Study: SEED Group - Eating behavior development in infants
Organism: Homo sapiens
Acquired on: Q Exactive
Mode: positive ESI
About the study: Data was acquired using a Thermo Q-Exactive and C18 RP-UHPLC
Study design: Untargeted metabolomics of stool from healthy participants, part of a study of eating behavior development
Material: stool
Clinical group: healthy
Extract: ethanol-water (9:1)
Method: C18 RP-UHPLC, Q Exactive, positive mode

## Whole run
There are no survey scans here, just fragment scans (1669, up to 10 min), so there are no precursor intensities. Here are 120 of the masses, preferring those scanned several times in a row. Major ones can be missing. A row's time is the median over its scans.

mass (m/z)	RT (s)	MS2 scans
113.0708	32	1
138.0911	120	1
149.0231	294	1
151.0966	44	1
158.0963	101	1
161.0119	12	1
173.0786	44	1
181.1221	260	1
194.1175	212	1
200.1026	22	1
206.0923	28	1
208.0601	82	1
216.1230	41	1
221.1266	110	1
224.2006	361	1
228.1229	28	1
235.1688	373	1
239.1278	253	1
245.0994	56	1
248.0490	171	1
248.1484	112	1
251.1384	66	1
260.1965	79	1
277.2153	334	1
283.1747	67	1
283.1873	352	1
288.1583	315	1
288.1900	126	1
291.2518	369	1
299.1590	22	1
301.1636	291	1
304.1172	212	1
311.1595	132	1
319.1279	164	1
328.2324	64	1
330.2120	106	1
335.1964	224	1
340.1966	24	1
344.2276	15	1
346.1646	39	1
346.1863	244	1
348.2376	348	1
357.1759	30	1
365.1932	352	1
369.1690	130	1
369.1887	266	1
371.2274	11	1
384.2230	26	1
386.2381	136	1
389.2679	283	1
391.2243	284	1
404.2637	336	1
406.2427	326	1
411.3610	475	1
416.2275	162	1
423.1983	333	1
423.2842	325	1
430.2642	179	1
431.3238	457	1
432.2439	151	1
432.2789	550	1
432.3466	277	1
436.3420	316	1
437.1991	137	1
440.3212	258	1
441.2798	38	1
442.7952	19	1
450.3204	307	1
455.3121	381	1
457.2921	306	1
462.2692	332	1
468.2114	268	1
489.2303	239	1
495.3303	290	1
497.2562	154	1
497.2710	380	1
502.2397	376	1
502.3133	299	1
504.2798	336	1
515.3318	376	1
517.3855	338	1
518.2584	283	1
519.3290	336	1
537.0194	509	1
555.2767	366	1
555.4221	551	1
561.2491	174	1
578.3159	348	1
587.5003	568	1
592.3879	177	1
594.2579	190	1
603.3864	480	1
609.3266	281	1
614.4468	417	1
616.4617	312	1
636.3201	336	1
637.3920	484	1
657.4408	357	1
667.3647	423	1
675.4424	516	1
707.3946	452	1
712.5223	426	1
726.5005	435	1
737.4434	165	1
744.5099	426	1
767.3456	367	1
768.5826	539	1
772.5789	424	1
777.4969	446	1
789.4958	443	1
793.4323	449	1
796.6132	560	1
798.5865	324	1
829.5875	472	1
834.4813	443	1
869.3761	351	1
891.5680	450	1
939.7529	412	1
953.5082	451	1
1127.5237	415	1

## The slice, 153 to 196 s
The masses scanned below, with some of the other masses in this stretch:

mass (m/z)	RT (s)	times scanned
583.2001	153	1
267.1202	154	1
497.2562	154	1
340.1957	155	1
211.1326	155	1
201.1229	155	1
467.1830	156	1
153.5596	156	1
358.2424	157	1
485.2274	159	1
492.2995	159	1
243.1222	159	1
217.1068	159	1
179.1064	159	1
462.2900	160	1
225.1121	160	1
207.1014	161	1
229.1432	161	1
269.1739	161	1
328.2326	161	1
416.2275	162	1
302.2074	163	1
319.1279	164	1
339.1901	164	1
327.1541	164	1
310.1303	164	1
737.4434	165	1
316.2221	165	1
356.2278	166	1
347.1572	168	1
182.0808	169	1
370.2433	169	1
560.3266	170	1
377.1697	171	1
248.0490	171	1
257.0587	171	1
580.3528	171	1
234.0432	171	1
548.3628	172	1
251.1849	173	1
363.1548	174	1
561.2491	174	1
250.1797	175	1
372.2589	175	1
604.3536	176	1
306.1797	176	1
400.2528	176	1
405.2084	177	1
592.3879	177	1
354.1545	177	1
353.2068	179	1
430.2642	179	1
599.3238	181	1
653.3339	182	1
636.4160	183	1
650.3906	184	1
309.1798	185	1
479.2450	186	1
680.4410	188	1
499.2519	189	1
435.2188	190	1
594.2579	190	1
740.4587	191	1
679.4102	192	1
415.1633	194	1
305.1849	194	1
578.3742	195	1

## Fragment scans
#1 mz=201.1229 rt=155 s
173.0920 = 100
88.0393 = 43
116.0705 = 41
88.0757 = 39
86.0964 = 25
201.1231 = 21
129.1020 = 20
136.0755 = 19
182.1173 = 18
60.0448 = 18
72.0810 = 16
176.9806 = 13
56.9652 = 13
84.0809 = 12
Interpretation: Ion formula C9H17N2O3+; adduct and structure open. Estimated probability 0.94.
Assigned peaks:
201.1231: C9H17N2O3+ precursor
173.0920: C7H13N2O3+ loss of C2H4
136.0755: C8H10NO+
129.1020: C6H13N2O+ loss of C3H4O2
116.0705: C5H10NO2+ loss of C4H7NO
88.0757: C4H10NO+ loss of C5H7NO2
88.0393: C3H6NO2+ loss of C6H11NO
86.0964: C5H12N+ loss of C4H5NO3
84.0809: C5H10N+ loss of C4H7NO3
72.0810: C4H10N+ loss of C5H7NO3
60.0448: C2H6NO+ loss of C7H11NO2

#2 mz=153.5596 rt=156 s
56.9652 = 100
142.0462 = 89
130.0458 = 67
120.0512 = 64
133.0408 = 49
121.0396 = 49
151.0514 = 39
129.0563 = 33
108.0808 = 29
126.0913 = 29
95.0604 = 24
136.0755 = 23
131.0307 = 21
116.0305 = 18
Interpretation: Unknown.

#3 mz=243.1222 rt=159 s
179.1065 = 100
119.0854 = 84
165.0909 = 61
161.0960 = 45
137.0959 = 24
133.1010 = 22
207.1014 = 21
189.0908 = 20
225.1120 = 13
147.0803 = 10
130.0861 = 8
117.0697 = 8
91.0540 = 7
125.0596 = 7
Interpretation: C12H19O5+; most likely C12H18O5 as [M+H]+. No structure assigned. Estimated probability 0.89.
Assigned peaks:
225.1120: C12H17O4+ loss of H2O
207.1014: C12H15O3+ loss of 2 H2O
189.0908: C12H13O2+ loss of 3 H2O
179.1065: C11H15O2+ loss of CH2O2 + H2O
165.0909: C10H13O2+ loss of C2H6O3
161.0960: C11H13O+
147.0803: C10H11O+
137.0959: C9H13O+ loss of C3H6O4
125.0596: C7H9O2+ loss of C5H10O3
119.0854: C9H11+ loss of C3H8O5
117.0697: C9H9+
91.0540: C7H7+ loss of C5H12O5

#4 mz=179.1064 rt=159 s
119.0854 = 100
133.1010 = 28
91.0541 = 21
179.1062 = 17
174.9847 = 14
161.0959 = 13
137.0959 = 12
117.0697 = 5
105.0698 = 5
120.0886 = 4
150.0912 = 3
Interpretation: Ion formula C11H15O2+; adduct and structure open. Estimated probability 1.00.
Assigned peaks:
179.1062: C11H15O2+ precursor
161.0959: C11H13O+ loss of H2O
137.0959: C9H13O+ loss of C2H2O
119.0854: C9H11+ loss of C2H4O2
117.0697: C9H9+ loss of C2H6O2
105.0698: C8H9+ loss of C3H6O2
91.0541: C7H7+ loss of C4H8O2

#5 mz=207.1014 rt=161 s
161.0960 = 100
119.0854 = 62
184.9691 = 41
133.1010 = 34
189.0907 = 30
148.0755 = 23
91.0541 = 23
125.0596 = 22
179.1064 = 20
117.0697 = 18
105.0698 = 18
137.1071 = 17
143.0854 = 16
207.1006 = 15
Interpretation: Elutes with scan 3, and the two masses fit one molecule, C12H18O5, as [M+H]+ there and [M+H-2H2O]+ here. So this ion is probably C12H15O3+.
Assigned peaks:
207.1006: C12H15O3+ precursor
189.0907: C12H13O2+ loss of H2O
179.1064: C11H15O2+ loss of CO
161.0960: C11H13O+ loss of CH2O2
143.0854: C11H11+ loss of CH2O2 + H2O
125.0596: C7H9O2+ loss of C5H6O
119.0854: C9H11+ loss of C3H4O3
117.0697: C9H9+ loss of C3H6O3
105.0698: C8H9+ loss of C4H6O3
91.0541: C7H7+ loss of C5H8O3

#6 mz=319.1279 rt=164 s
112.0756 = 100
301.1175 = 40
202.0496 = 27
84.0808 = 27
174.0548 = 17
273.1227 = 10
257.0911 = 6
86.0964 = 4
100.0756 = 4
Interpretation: Ion formula C16H19N2O5+; adduct and structure open. Estimated probability 0.99.
Assigned peaks:
301.1175: C16H17N2O4+ loss of H2O
273.1227: C15H17N2O3+ loss of CH2O2
257.0911: C14H13N2O3+ loss of C2H6O2
202.0496: C11H8NO3+ loss of C5H11NO2
174.0548: C10H8NO2+ loss of C6H11NO3
112.0756: C6H10NO+
86.0964: C5H12N+
84.0808: C5H10N+

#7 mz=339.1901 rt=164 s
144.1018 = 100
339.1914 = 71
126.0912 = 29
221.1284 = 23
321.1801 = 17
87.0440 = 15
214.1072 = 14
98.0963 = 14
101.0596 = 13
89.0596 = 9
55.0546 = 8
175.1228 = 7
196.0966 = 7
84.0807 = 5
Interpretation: Formula C17H26N2O5 ([M+H]+), rings plus double bonds: 6. No structure assigned.
Assigned peaks:
339.1914: C17H27N2O5+ precursor
321.1801: C17H25N2O4+ loss of H2O
221.1284: C12H17N2O2+ loss of C5H10O3
214.1072: C10H16NO4+ loss of C7H11NO
196.0966: C10H14NO3+ loss of C7H13NO2
175.1228: C11H15N2+ loss of C6H12O5
144.1018: C7H14NO2+ loss of C10H13NO3
126.0912: C7H12NO+
101.0596: C5H9O2+
98.0963: C6H12N+
87.0440: C4H7O2+
84.0807: C5H10N+
55.0546: C4H7+

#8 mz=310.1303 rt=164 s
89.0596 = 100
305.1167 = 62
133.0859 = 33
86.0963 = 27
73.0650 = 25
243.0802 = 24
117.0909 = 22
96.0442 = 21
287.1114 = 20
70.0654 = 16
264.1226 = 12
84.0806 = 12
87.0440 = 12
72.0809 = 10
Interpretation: By mass alone: 89.0596 C4H9O2+, 87.0440 C4H7O2+, 86.0963 C5H12N+, 84.0806 C5H10N+, 73.0650 C4H9O+, 72.0809 C4H10N+, 70.0654 C4H8N+. Commonly read as 89.0596 (polyethylene glycol unit), 86.0963 (leucine or isoleucine immonium), 70.0654 (proline immonium), though other structures fit.

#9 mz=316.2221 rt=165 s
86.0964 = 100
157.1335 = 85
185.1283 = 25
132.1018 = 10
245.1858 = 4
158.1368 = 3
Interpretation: C15H30N3O4+; most likely C15H29N3O4 as [M+H]+. No structure assigned. Estimated probability 1.00.
Possible structures for C15H29N3O4 [M+H]+ (probability):
Ala-Ile-Ile, CCC(C)C(NC(=O)C(NC(=O)C(C)N)C(C)CC)C(=O)O 8%
Ala-Ile-Leu, CCC(C)C(NC(=O)C(C)N)C(=O)NC(CC(C)C)C(=O)O 6%
Ala-Leu-Ile, CCC(C)C(NC(=O)C(CC(C)C)NC(=O)C(C)N)C(=O)O 5%
Ala-Leu-Leu, CC(C)CC(NC(=O)C(CC(C)C)NC(=O)C(C)N)C(=O)O 3%
not listed 78%
Assigned peaks:
185.1283: C9H17N2O2+ loss of C6H13NO2
157.1335: C8H17N2O+ loss of C7H13NO3
132.1018: C6H14NO2+ loss of C9H16N2O2
86.0964: C5H12N+

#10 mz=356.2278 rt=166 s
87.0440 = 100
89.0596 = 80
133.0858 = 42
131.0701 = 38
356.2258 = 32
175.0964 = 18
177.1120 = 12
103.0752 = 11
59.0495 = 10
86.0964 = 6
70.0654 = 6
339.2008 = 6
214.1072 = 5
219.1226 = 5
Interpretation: C15H34NO8+; most likely C15H30O8 as [M+NH4]+. No structure assigned. Estimated probability 0.91.
Possible structures for C15H30O8 [M+NH4]+ (probability):
COCCOCCOCCOCCOCCOCCC(=O)OC 40%
COCCOCCOCCOCCOCCOCCOCC=O 4%
not listed 56%
Assigned peaks:
356.2258: C15H34NO8+ precursor
339.2008: C15H31O8+ loss of NH3
177.1120: C8H17O4+ loss of C7H17NO4
175.0964: C8H15O4+
131.0701: C6H11O3+
103.0752: C5H11O2+
89.0596: C4H9O2+
87.0440: C4H7O2+
59.0495: C3H7O+

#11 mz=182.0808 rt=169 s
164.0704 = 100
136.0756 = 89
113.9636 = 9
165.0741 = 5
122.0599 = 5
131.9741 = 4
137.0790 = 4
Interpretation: Ion formula C9H12NO3+; adduct and structure open. Estimated probability 0.99.
Assigned peaks:
164.0704: C9H10NO2+ loss of H2O
136.0756: C8H10NO+ loss of CH2O2
122.0599: C7H8NO+ loss of C2H4O2

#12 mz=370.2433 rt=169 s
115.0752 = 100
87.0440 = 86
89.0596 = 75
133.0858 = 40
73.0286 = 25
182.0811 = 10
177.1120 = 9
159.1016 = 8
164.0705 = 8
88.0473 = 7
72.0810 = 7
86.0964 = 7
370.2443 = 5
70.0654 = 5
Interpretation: C16H36NO8+; most likely C16H32O8 as [M+NH4]+. No structure assigned. Estimated probability 0.97.
Assigned peaks:
370.2443: C16H36NO8+ precursor
182.0811: C9H12NO3+
177.1120: C8H17O4+ loss of C8H19NO4
164.0705: C9H10NO2+
159.1016: C8H15O3+
115.0752: C6H11O2+
89.0596: C4H9O2+
87.0440: C4H7O2+
73.0286: C3H5O2+

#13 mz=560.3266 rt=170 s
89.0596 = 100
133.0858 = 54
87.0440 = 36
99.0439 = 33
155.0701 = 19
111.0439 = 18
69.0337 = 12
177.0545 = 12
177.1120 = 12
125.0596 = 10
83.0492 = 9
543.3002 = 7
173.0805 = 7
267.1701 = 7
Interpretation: C24H50NO13+; most likely C24H46O13 as [M+NH4]+. No structure assigned. Estimated probability 0.98.
Assigned peaks:
543.3002: C24H47O13+ loss of NH3
177.1120: C8H17O4+
177.0545: C10H9O3+
173.0805: C8H13O4+
155.0701: C8H11O3+
125.0596: C7H9O2+
111.0439: C6H7O2+
99.0439: C5H7O2+
89.0596: C4H9O2+
87.0440: C4H7O2+
83.0492: C5H7O+
69.0337: C4H5O+

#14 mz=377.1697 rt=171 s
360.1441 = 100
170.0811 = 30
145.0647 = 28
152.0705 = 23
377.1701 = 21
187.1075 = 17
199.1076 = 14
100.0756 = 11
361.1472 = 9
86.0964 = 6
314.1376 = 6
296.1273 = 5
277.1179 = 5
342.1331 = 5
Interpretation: Losses from the precursor: NH3 to 360.1441. Candidate ion formulas, none certain: C19H25N2O6+, score 0.89. Assuming C19H25N2O6+: assigned product ions: 360.1441 C19H22NO6+, 342.1331 C19H20NO5+, 314.1376 C18H20NO4+, 296.1273 C18H18NO3+, 277.1179 C14H17N2O4+, 199.1076 C9H15N2O3+, 187.1075 C8H15N2O3+, 170.0811 C8H12NO3+, 152.0705 C8H10NO2+, 145.0647 C10H9O+, 100.0756 C5H10NO+, 86.0964 C5H12N+.

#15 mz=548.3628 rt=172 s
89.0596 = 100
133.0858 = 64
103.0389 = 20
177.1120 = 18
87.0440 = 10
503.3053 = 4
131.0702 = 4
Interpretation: C24H54NO12+; most likely C24H50O12 as [M+NH4]+. No structure assigned. Estimated probability 0.95.
Assigned peaks:
503.3053: C22H47O12+ loss of C2H7N
177.1120: C8H17O4+
131.0702: C6H11O3+
103.0389: C4H7O3+
89.0596: C4H9O2+
87.0440: C4H7O2+

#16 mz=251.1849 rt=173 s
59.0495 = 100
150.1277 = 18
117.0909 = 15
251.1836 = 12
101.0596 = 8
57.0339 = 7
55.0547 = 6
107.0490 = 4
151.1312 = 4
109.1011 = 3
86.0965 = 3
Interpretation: C12H27O5+; most likely C12H26O5 as [M+H]+. No structure assigned. Estimated probability 0.98.
Possible structures for C12H26O5 [M+H]+ (probability):
Tetrapropylene glycol, CC(O)COC(C)COC(C)COC(C)CO 35%
CC(O)COC(C)COCC(C)OCC(C)O 4%
not listed 61%
Assigned peaks:
251.1836: C12H27O5+ precursor
117.0909: C6H13O2+ loss of C6H14O3
107.0490: C7H7O+
101.0596: C5H9O2+
59.0495: C3H7O+ loss of C9H20O4
57.0339: C3H5O+
55.0547: C4H7+

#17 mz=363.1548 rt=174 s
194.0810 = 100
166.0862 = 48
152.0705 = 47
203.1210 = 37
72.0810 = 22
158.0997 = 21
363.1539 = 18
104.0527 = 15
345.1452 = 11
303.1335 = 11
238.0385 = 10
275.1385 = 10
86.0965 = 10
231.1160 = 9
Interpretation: C18H23N2O6+; most likely C18H22N2O6 as [M+H]+. No structure assigned. Estimated probability 0.92.
Assigned peaks:
363.1539: C18H23N2O6+ precursor
345.1452: C18H21N2O5+ loss of H2O
303.1335: C16H19N2O4+ loss of C2H4O2
275.1385: C15H19N2O3+ loss of C3H4O3
194.0810: C10H12NO3+ loss of C8H11NO3
166.0862: C9H12NO2+ loss of C9H11NO4
152.0705: C8H10NO2+
86.0965: C5H12N+
72.0810: C4H10N+

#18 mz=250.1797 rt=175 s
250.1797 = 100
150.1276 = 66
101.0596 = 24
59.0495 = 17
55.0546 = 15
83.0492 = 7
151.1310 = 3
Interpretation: Ion formula C15H24NO2+; adduct and structure open. Estimated probability 1.00.
Assigned peaks:
250.1797: C15H24NO2+ precursor
150.1276: C10H16N+ loss of C5H8O2
101.0596: C5H9O2+ loss of C10H15N
83.0492: C5H7O+ loss of C10H17NO
59.0495: C3H7O+ loss of C12H17NO
55.0546: C4H7+ loss of C11H17NO2

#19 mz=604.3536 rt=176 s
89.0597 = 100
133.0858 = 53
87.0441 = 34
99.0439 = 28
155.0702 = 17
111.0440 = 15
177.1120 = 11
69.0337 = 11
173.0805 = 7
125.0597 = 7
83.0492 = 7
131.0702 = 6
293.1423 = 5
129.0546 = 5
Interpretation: C26H54NO14+; most likely C26H50O14 as [M+NH4]+. No structure assigned. Estimated probability 0.96.
Assigned peaks:
177.1120: C8H17O4+
173.0805: C8H13O4+
155.0702: C8H11O3+
131.0702: C6H11O3+
129.0546: C6H9O3+
125.0597: C7H9O2+
111.0440: C6H7O2+
99.0439: C5H7O2+
89.0597: C4H9O2+
87.0441: C4H7O2+
83.0492: C5H7O+
69.0337: C4H5O+

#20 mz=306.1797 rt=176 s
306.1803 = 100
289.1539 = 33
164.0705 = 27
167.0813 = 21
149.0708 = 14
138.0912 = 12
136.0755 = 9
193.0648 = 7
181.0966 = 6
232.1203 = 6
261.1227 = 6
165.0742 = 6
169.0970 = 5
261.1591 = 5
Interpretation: Ion formula probably C16H24N3O3+. Estimated probability 0.86.
Assigned peaks:
306.1803: C16H24N3O3+ precursor
289.1539: C16H21N2O3+ loss of NH3
261.1591: C15H21N2O2+ loss of CH3NO
261.1227: C14H17N2O3+ loss of C2H7N
232.1203: C13H16N2O2+•
181.0966: C9H13N2O2+ loss of C7H11NO
169.0970: C8H13N2O2+ loss of C8H11NO
167.0813: C8H11N2O2+ loss of C8H13NO
164.0705: C9H10NO2+ loss of C7H14N2O
149.0708: C8H9N2O+ loss of C8H15NO2
138.0912: C8H12NO+ loss of C8H12N2O2
136.0755: C8H10NO+ loss of C8H14N2O2

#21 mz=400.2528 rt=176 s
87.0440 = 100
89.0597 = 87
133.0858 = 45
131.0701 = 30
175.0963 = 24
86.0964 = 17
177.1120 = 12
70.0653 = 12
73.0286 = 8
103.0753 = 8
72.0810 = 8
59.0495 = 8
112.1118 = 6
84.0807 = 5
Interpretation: C17H38NO9+; most likely C17H34O9 as [M+NH4]+. No structure assigned. Estimated probability 0.96.
Assigned peaks:
177.1120: C8H17O4+
175.0963: C8H15O4+
131.0701: C6H11O3+
103.0753: C5H11O2+
89.0597: C4H9O2+
87.0440: C4H7O2+
73.0286: C3H5O2+
59.0495: C3H7O+

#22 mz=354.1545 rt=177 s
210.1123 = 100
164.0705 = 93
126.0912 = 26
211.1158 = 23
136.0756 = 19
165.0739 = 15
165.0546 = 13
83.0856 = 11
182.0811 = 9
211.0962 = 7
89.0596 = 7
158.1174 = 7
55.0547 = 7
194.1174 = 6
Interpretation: Ion formula probably C17H24NO7+. Estimated probability 0.63.
Assigned peaks:
211.0962: C11H15O4+ loss of C6H9NO3
210.1123: C11H16NO3+ loss of C6H8O4
194.1174: C11H16NO2+ loss of C6H8O5
182.0811: C9H12NO3+ loss of C8H12O4
165.0546: C9H9O3+ loss of C8H15NO4
164.0705: C9H10NO2+ loss of C8H14O5
158.1174: C8H16NO2+ loss of C9H8O5
136.0756: C8H10NO+
126.0912: C7H12NO+
89.0596: C4H9O2+
83.0856: C6H11+
55.0547: C4H7+

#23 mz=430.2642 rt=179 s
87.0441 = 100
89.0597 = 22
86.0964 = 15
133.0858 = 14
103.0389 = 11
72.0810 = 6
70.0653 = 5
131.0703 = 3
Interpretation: C18H40NO10+; most likely C18H36O10 as [M+NH4]+. No structure assigned. Estimated probability 0.97.
Possible structures for C18H36O10 [M+NH4]+ (probability):
CC(=O)OCCOCCOCCOCCOCCOCCOCCOCCO (in silico) 19%
OCCOCCOCCOC=COCCOCCOCCOCCOCCO 4%
not listed 77%
Assigned peaks:
103.0389: C4H7O3+
89.0597: C4H9O2+
87.0441: C4H7O2+

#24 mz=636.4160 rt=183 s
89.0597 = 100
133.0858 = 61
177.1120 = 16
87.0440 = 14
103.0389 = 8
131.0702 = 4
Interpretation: C28H62NO14+; most likely C28H58O14 as [M+NH4]+. No structure assigned. Estimated probability 0.94. Likely class: Organooxygen compounds.
Possible structures for C28H58O14 [M+NH4]+ (probability):
CCOCCOCCOCCOCCOCCOCCOCCOCCOCCOCCOCCOCCOCCO 19%
OCCOCCOCCOCCOCCOCCOCCCCOCCOCCOCCOCCOCCOCCO (in silico) 13%
not listed 68%
Assigned peaks:
177.1120: C8H17O4+
131.0702: C6H11O3+
103.0389: C4H7O3+
89.0597: C4H9O2+
87.0440: C4H7O2+

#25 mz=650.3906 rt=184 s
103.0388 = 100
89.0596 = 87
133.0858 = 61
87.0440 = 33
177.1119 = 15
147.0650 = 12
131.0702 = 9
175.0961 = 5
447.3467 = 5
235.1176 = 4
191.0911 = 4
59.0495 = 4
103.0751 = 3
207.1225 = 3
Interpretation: C28H60NO15+; most likely C28H56O15 as [M+NH4]+. No structure assigned. Estimated probability 0.93.
Assigned peaks:
235.1176: C10H19O6+
191.0911: C8H15O5+
177.1119: C8H17O4+
175.0961: C8H15O4+
147.0650: C6H11O4+
131.0702: C6H11O3+
103.0388: C4H7O3+
89.0596: C4H9O2+
87.0440: C4H7O2+
59.0495: C3H7O+

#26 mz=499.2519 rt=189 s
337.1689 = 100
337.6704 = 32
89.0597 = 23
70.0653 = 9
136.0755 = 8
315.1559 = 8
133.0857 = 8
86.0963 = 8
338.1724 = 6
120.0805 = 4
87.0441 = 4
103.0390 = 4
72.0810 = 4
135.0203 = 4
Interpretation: By mass alone: 89.0597 C4H9O2+, 86.0963 C5H12N+, 70.0653 C4H8N+. Commonly read as 89.0597 (polyethylene glycol unit), though other structures fit.

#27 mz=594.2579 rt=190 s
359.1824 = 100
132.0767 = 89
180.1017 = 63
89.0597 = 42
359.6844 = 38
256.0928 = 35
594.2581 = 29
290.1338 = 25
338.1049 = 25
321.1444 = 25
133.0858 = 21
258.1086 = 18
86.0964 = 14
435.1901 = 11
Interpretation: By mass alone: 89.0597 C4H9O2+, 86.0964 C5H12N+. Commonly read as 89.0597 (polyethylene glycol unit), though other structures fit.

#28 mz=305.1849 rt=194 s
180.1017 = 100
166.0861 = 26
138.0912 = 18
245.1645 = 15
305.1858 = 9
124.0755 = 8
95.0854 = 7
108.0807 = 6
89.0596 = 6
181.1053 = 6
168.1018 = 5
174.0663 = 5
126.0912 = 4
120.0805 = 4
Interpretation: Ion formula C17H25N2O3+; adduct and structure open. Estimated probability 0.98.
Assigned peaks:
305.1858: C17H25N2O3+ precursor
245.1645: C15H21N2O+ loss of C2H4O2
180.1017: C10H14NO2+ loss of C7H11NO
168.1018: C9H14NO2+ loss of C8H11NO
166.0861: C9H12NO2+ loss of C8H13NO
138.0912: C8H12NO+ loss of C9H13NO2
126.0912: C7H12NO+ loss of C10H13NO2
124.0755: C7H10NO+ loss of C10H15NO2
120.0805: C8H10N+ loss of C9H15NO3
108.0807: C7H10N+ loss of C10H15NO3
95.0854: C7H11+

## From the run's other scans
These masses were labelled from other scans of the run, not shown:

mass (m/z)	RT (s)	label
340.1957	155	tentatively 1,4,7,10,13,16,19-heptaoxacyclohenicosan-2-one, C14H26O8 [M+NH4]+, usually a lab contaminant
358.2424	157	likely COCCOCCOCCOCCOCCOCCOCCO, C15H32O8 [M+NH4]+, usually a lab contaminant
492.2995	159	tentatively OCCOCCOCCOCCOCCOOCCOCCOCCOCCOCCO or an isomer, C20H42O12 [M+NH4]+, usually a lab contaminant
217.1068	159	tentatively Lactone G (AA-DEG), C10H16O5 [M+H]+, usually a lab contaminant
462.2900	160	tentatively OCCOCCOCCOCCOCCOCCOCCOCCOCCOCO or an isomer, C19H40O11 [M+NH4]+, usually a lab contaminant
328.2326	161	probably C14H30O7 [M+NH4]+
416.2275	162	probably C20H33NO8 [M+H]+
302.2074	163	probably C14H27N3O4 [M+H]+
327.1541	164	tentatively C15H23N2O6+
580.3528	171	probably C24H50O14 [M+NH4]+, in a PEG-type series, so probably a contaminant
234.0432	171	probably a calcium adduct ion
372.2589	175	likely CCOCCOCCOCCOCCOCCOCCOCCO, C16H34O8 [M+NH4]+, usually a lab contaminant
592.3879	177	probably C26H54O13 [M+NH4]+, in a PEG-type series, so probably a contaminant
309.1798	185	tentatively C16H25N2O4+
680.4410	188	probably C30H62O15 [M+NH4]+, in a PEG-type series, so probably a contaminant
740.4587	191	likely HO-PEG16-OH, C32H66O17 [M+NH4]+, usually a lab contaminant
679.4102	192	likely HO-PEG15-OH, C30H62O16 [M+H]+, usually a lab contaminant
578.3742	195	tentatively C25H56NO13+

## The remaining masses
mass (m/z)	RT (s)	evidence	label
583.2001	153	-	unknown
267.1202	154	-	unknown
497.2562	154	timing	probably [M+Na]+ of the molecule that gives 492.2995 (tentatively OCCOCCOCCOCCOCCOOCCOCCOCCOCCOCCO or an isomer), usually a lab contaminant
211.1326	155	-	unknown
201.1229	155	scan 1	C9H17N2O3+
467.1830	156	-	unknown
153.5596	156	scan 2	unknown
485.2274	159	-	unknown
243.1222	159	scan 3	probably C12H18O5 [M+H]+
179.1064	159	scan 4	C11H15O2+
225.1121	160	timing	probably [M+H-H2O]+ of the molecule that gives 243.1222 (C12H18O5)
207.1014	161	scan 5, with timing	probably [M+H-2H2O]+ of the molecule that gives 243.1222 (C12H18O5)
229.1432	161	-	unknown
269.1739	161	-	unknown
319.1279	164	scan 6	C16H19N2O5+
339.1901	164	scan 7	probably C17H26N2O5 [M+H]+
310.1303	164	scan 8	unknown
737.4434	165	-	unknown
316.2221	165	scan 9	probably C15H29N3O4 [M+H]+
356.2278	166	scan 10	probably C15H30O8 [M+NH4]+
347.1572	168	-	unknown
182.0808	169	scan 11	C9H12NO3+
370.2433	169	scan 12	probably C16H32O8 [M+NH4]+
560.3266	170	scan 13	probably C24H46O13 [M+NH4]+, in a PEG-type series, so probably a contaminant
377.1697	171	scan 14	unknown
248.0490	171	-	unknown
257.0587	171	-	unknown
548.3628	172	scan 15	probably C24H50O12 [M+NH4]+, in a PEG-type series, so probably a contaminant
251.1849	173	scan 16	probably C12H26O5 [M+H]+
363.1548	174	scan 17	probably C18H22N2O6 [M+H]+
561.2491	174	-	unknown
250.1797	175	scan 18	C15H24NO2+
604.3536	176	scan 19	probably C26H50O14 [M+NH4]+, in a PEG-type series, so probably a contaminant
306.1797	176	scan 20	tentatively C16H24N3O3+
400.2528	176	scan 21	probably C17H34O9 [M+NH4]+
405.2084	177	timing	probably [M+Na]+ of the molecule that gives 400.2528 (C17H34O9)
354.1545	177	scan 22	tentatively C17H24NO7+
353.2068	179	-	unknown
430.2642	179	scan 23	probably C18H36O10 [M+NH4]+
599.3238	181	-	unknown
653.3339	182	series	likely an ethoxylated polymer, in a series 44.026 Da apart in neutral mass
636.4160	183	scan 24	probably C28H58O14 [M+NH4]+, in a PEG-type series, so probably a contaminant
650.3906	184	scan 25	probably C28H56O15 [M+NH4]+
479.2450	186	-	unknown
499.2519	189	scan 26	unknown
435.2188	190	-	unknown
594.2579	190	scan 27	unknown
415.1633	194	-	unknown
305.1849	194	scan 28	C17H25N2O3+

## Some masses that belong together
- At 159 s, 2 masses probably come from one molecule, tentatively OCCOCCOCCOCCOCCOOCCOCCOCCOCCOCCO or an isomer (C20H42O12), usually a lab contaminant: 492.2995 [M+NH4]+ and 497.2562 [M+Na]+.
- At 159 s, 3 masses probably come from one molecule, C12H18O5: 243.1222 [M+H]+, 225.1121 [M+H-H2O]+ and 207.1014 [M+H-2H2O]+.
- At 176 s, 2 masses probably come from one molecule, C17H34O9: 400.2528 [M+NH4]+ and 405.2084 [M+Na]+.